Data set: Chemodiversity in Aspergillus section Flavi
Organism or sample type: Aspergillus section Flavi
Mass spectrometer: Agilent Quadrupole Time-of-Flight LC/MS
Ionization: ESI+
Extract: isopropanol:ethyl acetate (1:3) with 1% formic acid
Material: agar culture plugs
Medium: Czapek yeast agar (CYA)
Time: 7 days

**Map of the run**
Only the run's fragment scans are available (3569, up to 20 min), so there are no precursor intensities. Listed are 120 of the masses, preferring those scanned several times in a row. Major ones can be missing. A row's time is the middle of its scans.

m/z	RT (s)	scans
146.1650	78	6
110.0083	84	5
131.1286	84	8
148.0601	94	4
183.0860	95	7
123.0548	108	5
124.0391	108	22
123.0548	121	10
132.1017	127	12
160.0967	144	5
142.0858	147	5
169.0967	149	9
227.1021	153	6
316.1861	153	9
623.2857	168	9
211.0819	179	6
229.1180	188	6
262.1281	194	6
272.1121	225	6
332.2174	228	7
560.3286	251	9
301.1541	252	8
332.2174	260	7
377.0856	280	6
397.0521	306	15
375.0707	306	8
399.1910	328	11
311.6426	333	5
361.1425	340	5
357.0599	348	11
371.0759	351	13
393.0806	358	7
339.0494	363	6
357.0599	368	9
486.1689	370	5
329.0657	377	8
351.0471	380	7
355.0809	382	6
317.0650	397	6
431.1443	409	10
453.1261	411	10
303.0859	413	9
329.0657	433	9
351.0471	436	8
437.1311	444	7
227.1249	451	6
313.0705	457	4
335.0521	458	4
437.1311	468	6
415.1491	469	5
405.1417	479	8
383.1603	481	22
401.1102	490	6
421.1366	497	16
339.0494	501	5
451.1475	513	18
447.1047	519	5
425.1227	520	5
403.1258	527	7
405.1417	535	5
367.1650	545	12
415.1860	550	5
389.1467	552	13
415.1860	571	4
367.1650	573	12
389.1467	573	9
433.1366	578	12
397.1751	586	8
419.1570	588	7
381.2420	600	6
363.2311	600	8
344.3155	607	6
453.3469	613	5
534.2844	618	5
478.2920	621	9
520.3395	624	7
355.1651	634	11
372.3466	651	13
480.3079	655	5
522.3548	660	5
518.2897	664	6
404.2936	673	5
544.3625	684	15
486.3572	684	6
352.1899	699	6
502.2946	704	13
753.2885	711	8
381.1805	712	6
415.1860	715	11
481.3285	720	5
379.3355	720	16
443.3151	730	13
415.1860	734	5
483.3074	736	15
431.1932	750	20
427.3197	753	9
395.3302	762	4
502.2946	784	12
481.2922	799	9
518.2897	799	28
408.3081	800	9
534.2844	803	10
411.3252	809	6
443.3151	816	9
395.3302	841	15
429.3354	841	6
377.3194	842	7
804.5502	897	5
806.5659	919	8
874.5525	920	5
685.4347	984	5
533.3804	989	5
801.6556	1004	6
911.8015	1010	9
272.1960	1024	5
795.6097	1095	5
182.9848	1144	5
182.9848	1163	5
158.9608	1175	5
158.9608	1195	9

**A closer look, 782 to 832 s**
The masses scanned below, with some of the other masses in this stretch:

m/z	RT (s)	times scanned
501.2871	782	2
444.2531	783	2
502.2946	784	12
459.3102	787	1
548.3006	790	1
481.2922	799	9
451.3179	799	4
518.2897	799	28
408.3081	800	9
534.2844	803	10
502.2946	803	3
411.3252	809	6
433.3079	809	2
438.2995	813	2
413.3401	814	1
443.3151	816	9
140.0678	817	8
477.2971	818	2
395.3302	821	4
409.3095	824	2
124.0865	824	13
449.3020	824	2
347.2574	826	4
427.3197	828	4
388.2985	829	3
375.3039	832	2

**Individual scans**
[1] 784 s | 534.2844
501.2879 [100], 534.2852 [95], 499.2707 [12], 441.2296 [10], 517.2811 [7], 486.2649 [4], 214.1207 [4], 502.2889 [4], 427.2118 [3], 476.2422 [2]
Ranked ion formulas (unconfirmed): C32H40NO6+ 0.83; C27H45NNaO6S+ 0.10. Top candidate: [M+H]+ of C32H39NO6.

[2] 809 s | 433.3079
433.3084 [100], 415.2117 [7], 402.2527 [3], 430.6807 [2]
The ion is C28H42NaO2+. Another ion of the same compound would help confirm this.

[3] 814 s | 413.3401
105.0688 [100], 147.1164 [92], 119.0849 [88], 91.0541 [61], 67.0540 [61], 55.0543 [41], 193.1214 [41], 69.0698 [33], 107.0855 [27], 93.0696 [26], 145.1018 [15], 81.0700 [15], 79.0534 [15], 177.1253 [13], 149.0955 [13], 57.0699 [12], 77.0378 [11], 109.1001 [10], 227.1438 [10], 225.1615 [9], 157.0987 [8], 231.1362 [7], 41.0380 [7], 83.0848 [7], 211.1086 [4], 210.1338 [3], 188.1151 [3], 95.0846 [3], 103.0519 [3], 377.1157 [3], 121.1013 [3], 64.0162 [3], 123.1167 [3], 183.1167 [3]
Tentative composition C28H45O2+.
Fragment ions:
41.0380 = C3H5+
55.0543 = C4H7+
57.0699 = C4H9+
67.0540 = C5H7+
69.0698 = C5H9+
77.0378 = C6H5+
79.0534 = C6H7+
81.0700 = C6H9+
83.0848 = C6H11+
91.0541 = C7H7+
93.0696 = C7H9+
105.0688 = C8H9+
107.0855 = C8H11+
109.1001 = C8H13+
119.0849 = C9H11+
145.1018 = C11H13+
147.1164 = C11H15+
149.0955 = C10H13O+
193.1214 = C12H17O2+

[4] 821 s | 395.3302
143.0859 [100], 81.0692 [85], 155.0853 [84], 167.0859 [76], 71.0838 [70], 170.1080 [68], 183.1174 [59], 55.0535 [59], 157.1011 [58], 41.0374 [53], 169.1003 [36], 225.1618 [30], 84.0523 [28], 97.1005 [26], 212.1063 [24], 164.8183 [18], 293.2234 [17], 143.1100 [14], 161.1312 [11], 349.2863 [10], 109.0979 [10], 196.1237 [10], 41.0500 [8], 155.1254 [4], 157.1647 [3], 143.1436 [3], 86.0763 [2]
Tentative composition C28H43O+.
Fragment ions:
55.0535 = C4H7+
81.0692 = C6H9+
97.1005 = C7H13+
143.0859 = C11H11+
155.0853 = C12H11+
157.1011 = C12H13+
161.1312 = C12H17+
167.0859 = C13H11+
169.1003 = C13H13+
170.1080 = C13H14+•
Chance of each structure for C28H42O [M+H]+:
Cc1c2c(cc3c1CCC1(C)C3CCC1C(C)C=CC(C)C(C)C)CC(O)CC2 (0.20)
Cc1cc2c(c3c1CC(O)CC3)CCC1(C)C2CCC1C(C)C=CC(C)C(C)C (0.12)
CC(C)C(C)C=CC(C)C1CCC2C3=CC=C4CC(O)C=CC4(C)C3CCC21C (0.09)
Cc1c2c(cc3c1CCC1(C)C3CCC1C(C)C=CC(C)C(C)C)CCC(O)C2 (0.07)
none of these (0.52)

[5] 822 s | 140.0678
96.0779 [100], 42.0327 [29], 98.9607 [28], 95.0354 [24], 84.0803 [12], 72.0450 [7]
C5H11NNaO2+; most likely C5H11NO2 as [M+Na]+. No structure assigned. A better scan would help confirm this.
Fragment ions:
72.0450 = C3H6NO+
96.0779 = C4H11NNa+

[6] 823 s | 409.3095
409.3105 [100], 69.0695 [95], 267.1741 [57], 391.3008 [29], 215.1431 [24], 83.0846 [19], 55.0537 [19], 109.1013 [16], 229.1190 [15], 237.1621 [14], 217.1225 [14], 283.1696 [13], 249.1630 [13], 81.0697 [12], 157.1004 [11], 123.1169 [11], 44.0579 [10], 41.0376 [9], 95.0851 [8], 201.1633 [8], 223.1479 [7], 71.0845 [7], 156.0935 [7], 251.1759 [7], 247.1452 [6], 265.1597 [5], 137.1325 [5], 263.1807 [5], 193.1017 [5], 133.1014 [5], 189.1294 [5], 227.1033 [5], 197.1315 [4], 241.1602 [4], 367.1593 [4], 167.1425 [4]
Tentative composition C28H41O2+.
Fragment ions:
41.0376 = C3H5+
55.0537 = C4H7+
69.0695 = C5H9+
71.0845 = C5H11+
81.0697 = C6H9+
83.0846 = C6H11+
95.0851 = C7H11+
109.1013 = C8H13+
123.1169 = C9H15+
133.1014 = C10H13+
137.1325 = C10H17+
157.1004 = C12H13+
193.1017 = C15H13+
197.1315 = C15H17+
201.1633 = C15H21+
215.1431 = C15H19O+
217.1225 = C14H17O2+
223.1479 = C17H19+
237.1621 = C18H21+
249.1630 = C19H21+
267.1741 = C19H23O+
283.1696 = C19H23O2+
409.3105 = C28H41O2+ precursor

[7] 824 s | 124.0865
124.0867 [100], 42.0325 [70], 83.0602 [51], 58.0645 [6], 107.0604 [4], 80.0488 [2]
The ion is C6H10N3+.

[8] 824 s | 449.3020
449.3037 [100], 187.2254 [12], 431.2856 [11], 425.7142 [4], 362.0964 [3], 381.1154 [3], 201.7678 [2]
The ion is C28H42NaO3+. Another ion of the same compound would help confirm this.

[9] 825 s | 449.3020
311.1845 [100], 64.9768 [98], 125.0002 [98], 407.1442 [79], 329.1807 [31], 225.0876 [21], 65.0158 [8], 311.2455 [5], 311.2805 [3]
Tentative composition C28H42NaO3+. Another ion of the same compound would help confirm this. Much of the strong signal is not assigned to this ion.

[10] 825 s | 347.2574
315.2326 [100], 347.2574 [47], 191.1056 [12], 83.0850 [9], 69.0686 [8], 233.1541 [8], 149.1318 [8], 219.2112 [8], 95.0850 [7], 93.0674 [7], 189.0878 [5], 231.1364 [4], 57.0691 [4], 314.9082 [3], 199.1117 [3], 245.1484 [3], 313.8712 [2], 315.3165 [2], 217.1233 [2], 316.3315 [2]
The ion is C22H35O3+.

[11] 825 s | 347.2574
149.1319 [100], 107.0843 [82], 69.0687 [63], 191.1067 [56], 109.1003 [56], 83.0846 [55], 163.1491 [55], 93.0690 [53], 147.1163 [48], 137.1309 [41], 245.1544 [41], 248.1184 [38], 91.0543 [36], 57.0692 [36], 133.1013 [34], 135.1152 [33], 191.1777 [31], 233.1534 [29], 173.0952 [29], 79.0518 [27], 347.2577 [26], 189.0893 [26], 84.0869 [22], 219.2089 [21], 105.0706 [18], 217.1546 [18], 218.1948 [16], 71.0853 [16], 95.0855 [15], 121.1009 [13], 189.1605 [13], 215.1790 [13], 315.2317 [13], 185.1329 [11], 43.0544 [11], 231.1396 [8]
The ion is C22H35O3+. A better scan would help confirm this.
Fragment ions:
43.0544 = C3H7+
57.0692 = C4H9+
69.0687 = C5H9+
71.0853 = C5H11+
83.0846 = C6H11+
91.0543 = C7H7+
93.0690 = C7H9+
95.0855 = C7H11+
105.0706 = C8H9+
107.0843 = C8H11+
109.1003 = C8H13+
121.1009 = C9H13+
133.1013 = C10H13+
147.1163 = C11H15+
149.1319 = C11H17+
173.0952 = C12H13O+
185.1329 = C14H17+
191.1067 = C12H15O2+
215.1790 = C16H23+
233.1534 = C15H21O2+
315.2317 = C21H31O2+
347.2577 = C22H35O3+ precursor

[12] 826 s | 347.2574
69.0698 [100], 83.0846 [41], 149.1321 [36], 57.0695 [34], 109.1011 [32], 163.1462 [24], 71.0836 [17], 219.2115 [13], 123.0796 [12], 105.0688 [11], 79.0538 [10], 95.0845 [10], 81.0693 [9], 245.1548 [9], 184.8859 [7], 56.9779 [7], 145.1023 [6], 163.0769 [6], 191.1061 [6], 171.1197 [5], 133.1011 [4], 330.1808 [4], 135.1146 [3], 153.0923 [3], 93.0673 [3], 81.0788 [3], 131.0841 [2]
The ion is C22H35O3+. A better scan would help confirm this.
Fragment ions:
57.0695 = C4H9+
69.0698 = C5H9+
79.0538 = C6H7+
81.0693 = C6H9+
83.0846 = C6H11+
95.0845 = C7H11+
105.0688 = C8H9+
109.1011 = C8H13+
123.0796 = C8H11O+
133.1011 = C10H13+
149.1321 = C11H17+
191.1061 = C12H15O2+

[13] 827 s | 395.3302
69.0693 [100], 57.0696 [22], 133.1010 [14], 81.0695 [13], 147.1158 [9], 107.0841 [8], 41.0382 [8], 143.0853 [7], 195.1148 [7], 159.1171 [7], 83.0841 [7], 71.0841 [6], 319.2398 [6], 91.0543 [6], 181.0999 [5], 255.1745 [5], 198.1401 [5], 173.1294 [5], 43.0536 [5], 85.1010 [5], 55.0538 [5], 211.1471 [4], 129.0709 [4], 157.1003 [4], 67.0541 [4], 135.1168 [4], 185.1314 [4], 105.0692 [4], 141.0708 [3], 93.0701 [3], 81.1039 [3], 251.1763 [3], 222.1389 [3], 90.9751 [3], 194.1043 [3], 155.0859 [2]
C28H43O+; most likely C28H42O as [M+H]+. No structure assigned.
Fragment ions:
41.0382 = C3H5+
43.0536 = C3H7+
55.0538 = C4H7+
57.0696 = C4H9+
69.0693 = C5H9+
81.0695 = C6H9+
85.1010 = C6H13+
91.0543 = C7H7+
133.1010 = C10H13+
143.0853 = C11H11+
147.1158 = C11H15+
157.1003 = C12H13+
159.1171 = C12H15+
181.0999 = C14H13+
211.1471 = C16H19+
255.1745 = C18H23O+

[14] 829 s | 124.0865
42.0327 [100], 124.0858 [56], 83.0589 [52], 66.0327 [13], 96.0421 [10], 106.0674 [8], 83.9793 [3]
The ion is C6H10N3+. A better scan would help confirm this.
Fragment ions:
42.0327 = C2H4N+
66.0327 = C4H4N+
124.0858 = C6H10N3+ precursor

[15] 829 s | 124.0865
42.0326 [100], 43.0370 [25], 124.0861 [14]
The ion is C6H10N3+. A better scan would help confirm this.

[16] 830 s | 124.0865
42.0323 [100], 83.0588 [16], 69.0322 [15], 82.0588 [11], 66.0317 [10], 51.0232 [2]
The ion is C6H10N3+. A better scan would help confirm this. Much of the strong signal is not assigned to this ion.

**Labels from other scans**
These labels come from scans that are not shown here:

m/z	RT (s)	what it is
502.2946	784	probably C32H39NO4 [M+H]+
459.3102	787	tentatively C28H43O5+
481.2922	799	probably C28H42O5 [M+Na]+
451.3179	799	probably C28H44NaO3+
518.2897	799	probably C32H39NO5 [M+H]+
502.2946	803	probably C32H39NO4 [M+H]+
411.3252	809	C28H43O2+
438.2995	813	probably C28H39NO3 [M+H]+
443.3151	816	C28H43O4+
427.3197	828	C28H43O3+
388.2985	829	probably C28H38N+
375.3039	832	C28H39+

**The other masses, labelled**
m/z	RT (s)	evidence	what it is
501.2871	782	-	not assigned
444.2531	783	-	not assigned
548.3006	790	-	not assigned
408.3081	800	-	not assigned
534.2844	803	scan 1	not assigned
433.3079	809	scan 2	probably C28H42NaO2+
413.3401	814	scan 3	tentatively C28H45O2+
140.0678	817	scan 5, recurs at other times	probably C5H11NO2 [M+Na]+ (perhaps background, or a peak's tail)
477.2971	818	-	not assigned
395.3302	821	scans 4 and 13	probably C28H42O [M+H]+
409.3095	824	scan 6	tentatively C28H41O2+
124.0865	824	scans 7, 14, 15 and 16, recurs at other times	probably C6H10N3+ (perhaps background, or a peak's tail)
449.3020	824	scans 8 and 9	probably C28H42NaO3+
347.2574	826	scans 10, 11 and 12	probably C22H35O3+